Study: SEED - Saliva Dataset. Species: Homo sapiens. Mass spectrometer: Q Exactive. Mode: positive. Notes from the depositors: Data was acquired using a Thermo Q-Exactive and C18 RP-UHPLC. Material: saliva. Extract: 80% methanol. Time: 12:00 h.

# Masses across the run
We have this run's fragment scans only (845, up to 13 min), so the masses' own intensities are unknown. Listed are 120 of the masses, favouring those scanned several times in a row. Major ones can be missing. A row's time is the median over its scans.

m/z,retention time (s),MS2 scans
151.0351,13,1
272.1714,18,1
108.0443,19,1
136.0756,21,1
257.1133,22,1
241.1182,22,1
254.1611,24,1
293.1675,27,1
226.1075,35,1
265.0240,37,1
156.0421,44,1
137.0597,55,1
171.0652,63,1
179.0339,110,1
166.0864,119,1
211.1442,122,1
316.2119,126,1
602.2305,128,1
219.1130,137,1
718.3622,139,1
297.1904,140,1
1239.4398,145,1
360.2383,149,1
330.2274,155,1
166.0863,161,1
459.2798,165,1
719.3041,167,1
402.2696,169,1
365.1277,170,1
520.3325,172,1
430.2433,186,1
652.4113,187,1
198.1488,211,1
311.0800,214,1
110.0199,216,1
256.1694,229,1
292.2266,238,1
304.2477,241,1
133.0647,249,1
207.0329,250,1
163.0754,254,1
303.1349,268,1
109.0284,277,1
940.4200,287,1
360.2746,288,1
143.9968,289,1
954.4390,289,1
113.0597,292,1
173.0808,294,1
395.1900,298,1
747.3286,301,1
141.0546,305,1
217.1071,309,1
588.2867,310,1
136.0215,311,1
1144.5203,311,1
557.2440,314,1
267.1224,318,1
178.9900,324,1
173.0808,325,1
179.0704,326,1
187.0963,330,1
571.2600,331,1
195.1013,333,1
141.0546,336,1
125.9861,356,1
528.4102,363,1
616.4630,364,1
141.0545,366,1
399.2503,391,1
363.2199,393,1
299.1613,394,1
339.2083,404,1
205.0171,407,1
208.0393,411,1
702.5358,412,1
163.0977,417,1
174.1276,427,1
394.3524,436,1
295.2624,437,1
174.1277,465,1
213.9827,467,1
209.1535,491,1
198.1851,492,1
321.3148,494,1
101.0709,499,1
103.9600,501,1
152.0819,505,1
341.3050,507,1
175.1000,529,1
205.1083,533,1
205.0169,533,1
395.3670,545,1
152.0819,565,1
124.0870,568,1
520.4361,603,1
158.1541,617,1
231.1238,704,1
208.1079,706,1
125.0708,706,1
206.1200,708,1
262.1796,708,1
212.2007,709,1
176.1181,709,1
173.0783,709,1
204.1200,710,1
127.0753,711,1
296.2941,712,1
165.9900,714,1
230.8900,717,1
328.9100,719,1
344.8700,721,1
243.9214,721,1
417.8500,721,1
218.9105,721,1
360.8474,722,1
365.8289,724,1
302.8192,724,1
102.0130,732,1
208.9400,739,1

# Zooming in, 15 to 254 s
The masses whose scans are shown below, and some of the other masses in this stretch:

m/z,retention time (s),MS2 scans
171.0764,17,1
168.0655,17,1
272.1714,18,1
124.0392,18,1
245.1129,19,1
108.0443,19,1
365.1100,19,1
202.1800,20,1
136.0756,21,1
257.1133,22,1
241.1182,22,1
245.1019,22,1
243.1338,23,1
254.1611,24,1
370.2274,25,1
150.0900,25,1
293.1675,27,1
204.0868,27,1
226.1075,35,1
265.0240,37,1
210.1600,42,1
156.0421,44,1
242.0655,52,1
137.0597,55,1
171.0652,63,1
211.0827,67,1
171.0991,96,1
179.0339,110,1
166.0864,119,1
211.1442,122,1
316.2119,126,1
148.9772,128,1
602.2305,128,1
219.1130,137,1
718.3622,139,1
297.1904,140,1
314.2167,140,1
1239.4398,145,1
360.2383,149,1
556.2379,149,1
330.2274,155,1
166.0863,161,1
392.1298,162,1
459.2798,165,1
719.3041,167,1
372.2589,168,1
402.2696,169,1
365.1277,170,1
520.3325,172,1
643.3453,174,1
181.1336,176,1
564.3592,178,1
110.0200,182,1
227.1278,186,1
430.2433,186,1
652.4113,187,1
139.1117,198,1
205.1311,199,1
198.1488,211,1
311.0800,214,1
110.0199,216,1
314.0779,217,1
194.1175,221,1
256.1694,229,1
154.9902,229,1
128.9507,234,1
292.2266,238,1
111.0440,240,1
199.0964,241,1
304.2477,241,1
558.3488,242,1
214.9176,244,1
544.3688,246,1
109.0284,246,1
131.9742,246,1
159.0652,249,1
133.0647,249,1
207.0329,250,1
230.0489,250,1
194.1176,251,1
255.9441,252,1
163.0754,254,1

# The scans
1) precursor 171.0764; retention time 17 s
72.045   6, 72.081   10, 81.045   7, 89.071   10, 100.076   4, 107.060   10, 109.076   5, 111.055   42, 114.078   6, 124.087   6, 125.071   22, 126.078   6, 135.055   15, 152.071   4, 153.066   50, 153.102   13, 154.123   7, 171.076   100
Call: C7H11N2O3+; most likely C7H10N2O3 as [M+H]+. No structure assigned. Estimated probability 0.91.
Annotated peaks: 171.076: C7H11N2O3+ (precursor); 153.066: C7H9N2O2+ loss of H2O; 135.055: C7H7N2O+ loss of 2 H2O; 125.071: C6H9N2O+ loss of CH2O2; 111.055: C5H7N2O+ loss of C2H4O2; 109.076: C6H9N2+ loss of CH2O3; 107.060: C6H7N2+ loss of CH2O2 + H2O; 100.076: C5H10NO+ loss of C2HNO2; 89.071: C3H9N2O+ loss of C4H2O2; 81.045: C4H5N2+ loss of C3H6O3; 72.081: C4H10N+ loss of C3HNO3; 72.045: C3H6NO+ loss of C4H5NO2

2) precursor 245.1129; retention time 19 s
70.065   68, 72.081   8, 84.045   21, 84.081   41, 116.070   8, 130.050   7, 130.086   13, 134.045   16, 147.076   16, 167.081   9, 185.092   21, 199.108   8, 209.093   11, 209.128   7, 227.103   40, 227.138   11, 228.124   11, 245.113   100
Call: C10H17N2O5+; most likely C10H16N2O5 as [M+H]+. No structure assigned. Estimated probability 0.93.
Annotated peaks: 245.113: C10H17N2O5+ (precursor); 227.103: C10H15N2O4+ loss of H2O; 209.093: C10H13N2O3+ loss of 2 H2O; 199.108: C9H15N2O3+ loss of CH2O2; 185.092: C8H13N2O3+ loss of C2H4O2; 167.081: C8H11N2O2+ loss of C2H6O3; 147.076: C5H11N2O3+ loss of C5H6O2; 134.045: C4H8NO4+; 130.086: C6H12NO2+; 130.050: C5H8NO3+; 116.070: C5H10NO2+; 84.081: C5H10N+; 84.045: C4H6NO+; 72.081: C4H10N+; 70.065: C4H8N+

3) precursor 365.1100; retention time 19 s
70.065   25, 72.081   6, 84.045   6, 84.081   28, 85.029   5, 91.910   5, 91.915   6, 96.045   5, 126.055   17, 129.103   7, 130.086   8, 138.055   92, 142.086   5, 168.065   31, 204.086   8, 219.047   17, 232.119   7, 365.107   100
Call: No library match. No formula scored well. Small ions: 142.086 C7H12NO2+, 138.055 C7H8NO2+, 130.086 C6H12NO2+, 129.103 C6H13N2O+, 126.055 C6H8NO2+, 96.045 C5H6NO+, 85.029 C4H5O2+, 84.081 C5H10N+, 84.045 C4H6NO+, 72.081 C4H10N+, 70.065 C4H8N+.

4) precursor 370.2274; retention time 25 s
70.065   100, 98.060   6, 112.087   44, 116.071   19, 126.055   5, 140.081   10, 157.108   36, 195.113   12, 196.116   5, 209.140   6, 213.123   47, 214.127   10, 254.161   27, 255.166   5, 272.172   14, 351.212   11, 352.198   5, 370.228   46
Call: Tentative composition C16H29N6O4+. The selected precursor is its M+1 isotope peak. Estimated probability 0.71.

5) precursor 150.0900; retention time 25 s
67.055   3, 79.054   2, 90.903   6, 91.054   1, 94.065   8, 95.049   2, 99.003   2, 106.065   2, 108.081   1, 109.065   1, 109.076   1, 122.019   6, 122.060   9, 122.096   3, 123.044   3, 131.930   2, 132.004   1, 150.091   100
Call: C9H12NO+; most likely C9H11NO as [M+H]+. No structure assigned. Estimated probability 0.82.
Annotated peaks: 150.091: C9H12NO+ (precursor); 122.096: C8H12N+ loss of CO; 122.060: C7H8NO+ loss of C2H4; 109.065: C7H9O+ loss of C2H3N; 108.081: C7H10N+ loss of C2H2O; 106.065: C7H8N+ loss of C2H4O; 95.049: C6H7O+ loss of C3H5N; 94.065: C6H8N+ loss of C3H4O; 91.054: C7H7+ loss of C2H5NO; 79.054: C6H7+ loss of C3H5NO; 67.055: C5H7+ loss of C4H5NO

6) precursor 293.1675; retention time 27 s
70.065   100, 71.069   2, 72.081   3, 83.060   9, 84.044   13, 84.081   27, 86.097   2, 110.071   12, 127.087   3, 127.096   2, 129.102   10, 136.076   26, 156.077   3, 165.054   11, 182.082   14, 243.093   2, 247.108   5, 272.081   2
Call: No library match. Formula candidates: C16H25N2OS+, score 0.27. Small ions: 136.076 C8H10NO+, 129.102 C6H13N2O+, 84.081 C5H10N+, 84.044 C4H6NO+, 83.060 C4H7N2+, 70.065 C4H8N+.

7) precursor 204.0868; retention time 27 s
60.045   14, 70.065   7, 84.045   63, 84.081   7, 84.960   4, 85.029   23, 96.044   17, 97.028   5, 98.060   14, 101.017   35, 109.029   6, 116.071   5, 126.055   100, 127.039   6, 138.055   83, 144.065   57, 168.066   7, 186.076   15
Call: Putatively N-acetylglucosamine (C8H15NO6, [M+H-H2O]+): CC(=O)NC1C(O)OC(CO)C(O)C1O The spectrum does not separate it from N-Acetyl-D-Mannosamine (CC(=O)NC(C=O)C(O)C(O)C(O)CO). (Organic oxygen compounds > Organooxygen compounds).
Annotated peaks: 186.076: C8H12NO4+ loss of H2O; 168.066: C8H10NO3+ loss of 2 H2O; 144.065: C6H10NO3+ loss of C2H4O2; 138.055: C7H8NO2+; 127.039: C6H7O3+ loss of C2H7NO2; 126.055: C6H8NO2+ loss of C2H6O3; 109.029: C6H5O2+; 98.060: C5H8NO+; 97.028: C5H5O2+; 96.044: C5H6NO+; 84.045: C4H6NO+; 60.045: C2H6NO+

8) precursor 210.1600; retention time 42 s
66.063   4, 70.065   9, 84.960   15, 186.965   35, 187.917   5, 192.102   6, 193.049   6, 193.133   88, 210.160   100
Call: C11H20N3O+; most likely C11H19N3O as [M+H]+. No structure assigned. Estimated probability 0.74.
Annotated peaks: 210.160: C11H20N3O+ (precursor); 193.133: C11H17N2O+ loss of NH3; 70.065: C4H8N+

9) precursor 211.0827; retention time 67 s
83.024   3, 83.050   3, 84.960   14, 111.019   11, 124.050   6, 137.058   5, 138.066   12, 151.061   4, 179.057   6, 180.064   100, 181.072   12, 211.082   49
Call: C8H11N4O3+; most likely C8H10N4O3 as [M+H]+. No structure assigned. Estimated probability 0.88. Likely class: Imidazopyrimidines.
Annotated peaks: 211.082: C8H11N4O3+ (precursor); 181.072: C7H9N4O2+ loss of CH2O; 180.064: C7H8N4O2+•; 179.057: C7H7N4O2+ loss of CH4O; 151.061: C6H7N4O+ loss of C2H4O2; 138.066: C6H8N3O+ loss of C2H3NO2; 124.050: C5H6N3O+ loss of C3H5NO2; 111.019: C4H3N2O2+
Candidates for C8H10N4O3 [M+H]+, with the chance of each: 15% COn1c(=O)c2c(ncn2C)n(C)c1=O (in silico); 7% 1-methoxy-3,8-dimethyl-7H-purine-2,6-dione, COn1c(=O)c2[nH]c(C)nc2n(C)c1=O; 5% 6-methoxy-1,4-dimethylpyrazolo[4,5-d]pyrimidine-5,7-dione, COn1c(=O)c2c(cnn2C)n(C)c1=O; 73% something else

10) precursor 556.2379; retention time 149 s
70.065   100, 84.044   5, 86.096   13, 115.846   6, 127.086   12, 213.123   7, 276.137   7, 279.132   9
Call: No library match. No formula scored well. Small ions: 127.086 C6H11N2O+, 86.096 C5H12N+, 84.044 C4H6NO+, 70.065 C4H8N+.

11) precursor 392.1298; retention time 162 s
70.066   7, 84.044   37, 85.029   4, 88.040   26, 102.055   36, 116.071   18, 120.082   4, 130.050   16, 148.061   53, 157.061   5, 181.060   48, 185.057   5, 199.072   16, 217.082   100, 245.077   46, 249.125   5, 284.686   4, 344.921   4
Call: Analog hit: spaglumic acid | CC(O)=NC(CC(=O)O)C(O)=NC(CCC(=O)O)C(=O)O | [M+H]+ | delta +87.0320 | +C3H5NO2. 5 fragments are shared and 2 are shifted. That gives C14H21N3O10 ([M+H]+). The formula is firmer than the structure.
Annotated peaks: 245.077: C9H13N2O6+; 217.082: C8H13N2O5+; 199.072: C8H11N2O4+; 157.061: C6H9N2O3+; 148.061: C5H10NO4+; 130.050: C5H8NO3+; 102.055: C4H8NO2+; 88.040: C3H6NO2+; 84.044: C4H6NO+

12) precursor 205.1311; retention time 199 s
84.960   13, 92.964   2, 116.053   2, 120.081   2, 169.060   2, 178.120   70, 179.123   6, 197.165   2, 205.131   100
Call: The ion is C10H18N2NaO+. Estimated probability 0.94.
Annotated peaks: 205.131: C10H18N2NaO+ (precursor); 178.120: C9H17NNaO+ loss of HCN

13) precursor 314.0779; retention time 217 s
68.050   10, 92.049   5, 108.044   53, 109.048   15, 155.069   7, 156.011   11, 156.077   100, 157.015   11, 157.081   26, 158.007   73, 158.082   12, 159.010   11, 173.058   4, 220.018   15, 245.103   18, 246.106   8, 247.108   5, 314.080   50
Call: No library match. No formula scored well. Small ions: 156.077 C6H10N3O2+, 108.044 C6H6NO+, 92.049 C6H6N+, 68.050 C4H6N+.

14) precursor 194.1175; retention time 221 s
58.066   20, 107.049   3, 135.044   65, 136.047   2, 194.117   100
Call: [M]+ of C11H16NO2; best candidate, uncertain: (4-carboxyphenyl)methyl-trimethylazanium, C[N+](C)(C)Cc1ccc(C(=O)O)cc1. Estimated probability 0.58.
Annotated peaks: 194.117: C11H16NO2+ (precursor); 135.044: C8H7O2+ loss of C3H9N; 107.049: C7H7O+ loss of C4H9NO; 58.066: C3H8N+
Candidates for C11H16NO2 [M]+, with the chance of each: 58% (4-carboxyphenyl)methyl-trimethylazanium, C[N+](C)(C)Cc1ccc(C(=O)O)cc1; 6% (3-carboxyphenyl)methyl-trimethylazanium, C[N+](C)(C)Cc1cccc(C(=O)O)c1; 36% something else

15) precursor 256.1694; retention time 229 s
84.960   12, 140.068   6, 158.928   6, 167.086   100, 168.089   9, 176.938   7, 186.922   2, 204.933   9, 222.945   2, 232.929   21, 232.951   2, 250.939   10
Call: The ion is C17H22NO+. Estimated probability 0.93. Likely class: Benzene and substituted derivatives.
Annotated peaks: 167.086: C13H11+ loss of C4H11NO

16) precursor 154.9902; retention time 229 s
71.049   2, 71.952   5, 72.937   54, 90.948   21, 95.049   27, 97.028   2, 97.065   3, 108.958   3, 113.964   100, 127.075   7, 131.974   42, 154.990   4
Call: Likely inorganic or metal-containing ion. Estimated probability 0.80.

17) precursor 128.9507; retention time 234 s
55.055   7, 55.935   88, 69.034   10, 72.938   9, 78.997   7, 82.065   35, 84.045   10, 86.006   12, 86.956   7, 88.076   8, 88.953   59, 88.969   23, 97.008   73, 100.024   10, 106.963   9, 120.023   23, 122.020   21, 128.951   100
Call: Likely inorganic or metal-containing ion. Estimated probability 0.80.

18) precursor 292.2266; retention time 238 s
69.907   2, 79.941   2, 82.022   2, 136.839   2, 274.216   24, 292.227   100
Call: C18H30NO2+; most likely C18H29NO2 as [M+H]+. No structure assigned. Estimated probability 0.74.
Annotated peaks: 292.227: C18H30NO2+ (precursor); 274.216: C18H28NO+ loss of H2O
Candidates, with the chance of each: 8% CC12CCC3C(CCC4C(=O)NCCC43C)C1CCC2O as [M+H]+; 5% CC12CCC3C(CCC4NC(=O)CCC43C)C1CCC2O as [M+H]+; 4% CC12CCC3C(CCC45CC34CCC5=O)C1CCC2O as [M+NH4]+; 83% something else

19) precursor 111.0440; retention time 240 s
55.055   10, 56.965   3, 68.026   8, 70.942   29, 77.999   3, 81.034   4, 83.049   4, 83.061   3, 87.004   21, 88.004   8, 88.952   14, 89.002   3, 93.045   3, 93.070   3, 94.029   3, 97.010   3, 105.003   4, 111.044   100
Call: C6H7O2+; most likely C6H6O2 as [M+H]+. No structure assigned.

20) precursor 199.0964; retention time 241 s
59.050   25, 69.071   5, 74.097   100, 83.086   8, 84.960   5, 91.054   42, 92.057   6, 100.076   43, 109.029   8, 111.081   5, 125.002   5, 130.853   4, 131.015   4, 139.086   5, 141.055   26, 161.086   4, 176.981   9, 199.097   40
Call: C10H15O4+; most likely C10H14O4 as [M+H]+. No structure assigned.

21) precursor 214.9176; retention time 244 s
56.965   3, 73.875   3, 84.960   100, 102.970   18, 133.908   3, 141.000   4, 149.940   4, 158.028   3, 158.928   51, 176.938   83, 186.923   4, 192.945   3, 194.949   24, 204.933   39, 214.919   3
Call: Likely inorganic or metal-containing ion. Estimated probability 0.80.

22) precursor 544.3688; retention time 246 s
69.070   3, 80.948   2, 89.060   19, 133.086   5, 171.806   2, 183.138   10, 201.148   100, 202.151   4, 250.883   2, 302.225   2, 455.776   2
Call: C25H54NO11+; most likely C25H50O11 as [M+NH4]+. No structure assigned. Estimated probability 0.98.
Annotated peaks: 201.148: C11H21O3+; 183.138: C11H19O2+; 133.086: C6H13O3+; 89.060: C4H9O2+
Candidates for C25H50O11 [M+NH4]+, with the chance of each: 19% O=C(CCCCCCCCO)OCCOCCOCCOCCOCCOCCOCCOCCO (in silico); 81% something else

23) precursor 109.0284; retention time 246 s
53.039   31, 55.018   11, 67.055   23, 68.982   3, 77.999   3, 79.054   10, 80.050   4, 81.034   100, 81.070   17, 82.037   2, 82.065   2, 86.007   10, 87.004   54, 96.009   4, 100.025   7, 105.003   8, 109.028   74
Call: [M+H-H2O]+ of C6H6O3; best candidate, uncertain: 5-Hydroxymethyl-2-furancarboxaldehyde, O=Cc1ccc(CO)o1. Estimated probability 0.54.
Annotated peaks: 109.028: C6H5O2+ (precursor); 81.034: C5H5O+ loss of CO; 55.018: C3H3O+ loss of C3H2O; 53.039: C4H5+ loss of C2O2
Candidates, with the chance of each: 54% 5-Hydroxymethyl-2-furancarboxaldehyde, O=Cc1ccc(CO)o1 as [M+H-H2O]+; 4% 1,4-benzoquinone, O=C1C=CC(=O)C=C1 as [M+H]+; 42% something else

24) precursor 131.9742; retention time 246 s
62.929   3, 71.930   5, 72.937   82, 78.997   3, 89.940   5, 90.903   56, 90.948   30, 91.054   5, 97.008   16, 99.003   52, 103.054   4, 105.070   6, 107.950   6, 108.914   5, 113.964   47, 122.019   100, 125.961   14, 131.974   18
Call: Likely inorganic or metal-containing ion. Estimated probability 0.80.

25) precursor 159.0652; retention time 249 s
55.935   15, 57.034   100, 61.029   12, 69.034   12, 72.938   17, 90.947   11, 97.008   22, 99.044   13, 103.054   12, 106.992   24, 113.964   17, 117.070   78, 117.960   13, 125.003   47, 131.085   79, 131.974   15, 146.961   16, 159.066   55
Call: Tentative composition C7H11O4+. A better scan would help confirm this.

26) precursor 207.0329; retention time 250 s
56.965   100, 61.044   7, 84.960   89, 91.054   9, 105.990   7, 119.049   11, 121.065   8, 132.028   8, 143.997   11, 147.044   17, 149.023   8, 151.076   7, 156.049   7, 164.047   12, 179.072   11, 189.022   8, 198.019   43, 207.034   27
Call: Likely calcium adduct ion: CaC9H11O3+. Estimated probability 0.95.

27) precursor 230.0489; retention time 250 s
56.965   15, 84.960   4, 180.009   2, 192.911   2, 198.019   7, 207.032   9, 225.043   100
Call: Likely siloxane background ion. Estimated probability 0.95.

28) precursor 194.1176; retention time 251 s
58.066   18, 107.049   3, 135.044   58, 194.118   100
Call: [M]+ of C11H16NO2; best candidate, uncertain: (4-carboxyphenyl)methyl-trimethylazanium, C[N+](C)(C)Cc1ccc(C(=O)O)cc1. Estimated probability 0.58.
Annotated peaks: 194.118: C11H16NO2+ (precursor); 135.044: C8H7O2+ loss of C3H9N; 107.049: C7H7O+ loss of C4H9NO; 58.066: C3H8N+
Candidates for C11H16NO2 [M]+, with the chance of each: 58% (4-carboxyphenyl)methyl-trimethylazanium, C[N+](C)(C)Cc1ccc(C(=O)O)cc1; 6% (3-carboxyphenyl)methyl-trimethylazanium, C[N+](C)(C)Cc1cccc(C(=O)O)c1; 36% something else

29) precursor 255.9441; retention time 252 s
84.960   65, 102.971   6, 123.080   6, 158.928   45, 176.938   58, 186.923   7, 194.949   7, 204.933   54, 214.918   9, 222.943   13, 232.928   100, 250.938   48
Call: Likely inorganic or metal-containing ion. Estimated probability 0.80.

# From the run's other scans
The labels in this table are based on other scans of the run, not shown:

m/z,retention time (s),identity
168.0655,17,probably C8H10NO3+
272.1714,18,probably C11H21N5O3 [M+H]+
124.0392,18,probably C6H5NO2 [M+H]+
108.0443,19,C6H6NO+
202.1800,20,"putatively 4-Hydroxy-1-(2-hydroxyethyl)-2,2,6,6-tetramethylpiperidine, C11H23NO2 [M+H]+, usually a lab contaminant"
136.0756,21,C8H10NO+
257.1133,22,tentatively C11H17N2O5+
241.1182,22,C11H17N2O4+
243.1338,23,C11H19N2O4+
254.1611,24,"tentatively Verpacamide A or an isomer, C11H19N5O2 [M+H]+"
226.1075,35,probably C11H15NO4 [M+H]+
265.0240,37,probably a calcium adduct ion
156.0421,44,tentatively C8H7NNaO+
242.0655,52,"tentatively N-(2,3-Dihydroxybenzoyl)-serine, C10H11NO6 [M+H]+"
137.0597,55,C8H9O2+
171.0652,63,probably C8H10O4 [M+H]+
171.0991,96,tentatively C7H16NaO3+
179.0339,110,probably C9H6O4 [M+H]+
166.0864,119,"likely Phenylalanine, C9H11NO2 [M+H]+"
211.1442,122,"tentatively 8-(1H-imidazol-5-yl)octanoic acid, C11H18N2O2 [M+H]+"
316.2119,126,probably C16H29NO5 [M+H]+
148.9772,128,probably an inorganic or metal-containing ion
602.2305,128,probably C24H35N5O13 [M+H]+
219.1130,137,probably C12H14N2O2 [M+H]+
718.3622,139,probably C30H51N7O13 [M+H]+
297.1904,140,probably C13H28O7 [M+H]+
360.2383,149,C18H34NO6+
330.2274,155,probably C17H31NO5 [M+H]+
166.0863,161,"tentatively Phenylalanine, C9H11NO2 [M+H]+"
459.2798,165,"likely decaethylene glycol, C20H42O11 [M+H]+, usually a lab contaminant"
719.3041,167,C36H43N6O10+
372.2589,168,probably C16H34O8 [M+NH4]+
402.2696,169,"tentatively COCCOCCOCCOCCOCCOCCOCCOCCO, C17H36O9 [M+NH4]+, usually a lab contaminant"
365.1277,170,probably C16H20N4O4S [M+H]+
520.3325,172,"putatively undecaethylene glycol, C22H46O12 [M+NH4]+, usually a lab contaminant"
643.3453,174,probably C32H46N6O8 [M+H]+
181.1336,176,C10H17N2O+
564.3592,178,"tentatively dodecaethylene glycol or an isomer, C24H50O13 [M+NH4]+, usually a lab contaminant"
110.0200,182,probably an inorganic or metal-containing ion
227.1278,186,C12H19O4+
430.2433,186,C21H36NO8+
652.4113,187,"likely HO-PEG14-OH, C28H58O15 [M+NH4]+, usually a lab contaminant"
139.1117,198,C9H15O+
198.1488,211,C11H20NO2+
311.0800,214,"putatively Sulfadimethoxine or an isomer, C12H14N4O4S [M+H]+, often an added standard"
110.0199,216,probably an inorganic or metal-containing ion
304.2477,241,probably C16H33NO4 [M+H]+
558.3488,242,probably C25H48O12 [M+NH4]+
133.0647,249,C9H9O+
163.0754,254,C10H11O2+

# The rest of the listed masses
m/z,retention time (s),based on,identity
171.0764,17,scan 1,probably C7H10N2O3 [M+H]+
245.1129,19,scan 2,probably C10H16N2O5 [M+H]+
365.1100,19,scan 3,unknown
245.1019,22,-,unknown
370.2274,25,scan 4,perhaps an isotope peak of C16H29N6O4+
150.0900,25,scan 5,probably C9H11NO [M+H]+
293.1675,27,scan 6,unknown
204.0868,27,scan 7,"putatively N-acetylglucosamine or an isomer, C8H15NO6 [M+H-H2O]+"
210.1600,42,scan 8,probably C11H19N3O [M+H]+
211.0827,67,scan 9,probably C8H10N4O3 [M+H]+
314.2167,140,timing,probably [M+NH4]+ of the molecule that gives 297.1904 (C13H28O7)
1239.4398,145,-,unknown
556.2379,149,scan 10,unknown
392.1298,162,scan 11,probably C14H21N3O10 [M+H]+
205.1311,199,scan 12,C10H18N2NaO+
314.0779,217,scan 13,unknown
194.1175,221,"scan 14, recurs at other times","tentatively (4-carboxyphenyl)methyl-trimethylazanium, C11H16NO2 [M]+, usually a lab contaminant (perhaps background, or a peak's tail)"
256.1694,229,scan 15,C17H22NO+
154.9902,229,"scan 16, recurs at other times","probably an inorganic or metal-containing ion (perhaps background, or a peak's tail)"
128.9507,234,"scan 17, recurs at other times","probably an inorganic or metal-containing ion (perhaps background, or a peak's tail)"
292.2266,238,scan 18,probably C18H29NO2 [M+H]+
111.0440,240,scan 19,probably C6H6O2 [M+H]+
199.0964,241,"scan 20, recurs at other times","probably C10H14O4 [M+H]+ (perhaps background, or a peak's tail)"
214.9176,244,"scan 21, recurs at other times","probably an inorganic or metal-containing ion (perhaps background, or a peak's tail)"
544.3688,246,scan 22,probably C25H50O11 [M+NH4]+
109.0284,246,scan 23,"tentatively 5-Hydroxymethyl-2-furancarboxaldehyde, C6H6O3 [M+H-H2O]+"
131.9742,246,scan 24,probably an inorganic or metal-containing ion
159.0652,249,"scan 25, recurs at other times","tentatively C7H11O4+ (perhaps background, or a peak's tail)"
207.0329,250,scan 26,probably a calcium adduct ion
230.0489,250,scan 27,probably a siloxane background ion
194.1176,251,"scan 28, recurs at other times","tentatively (4-carboxyphenyl)methyl-trimethylazanium, C11H16NO2 [M]+, usually a lab contaminant (perhaps background, or a peak's tail)"
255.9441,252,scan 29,probably an inorganic or metal-containing ion

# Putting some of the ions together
- At 140 s, 2 masses probably come from one molecule, C13H28O7: 297.1904 [M+H]+ and 314.2167 [M+NH4]+.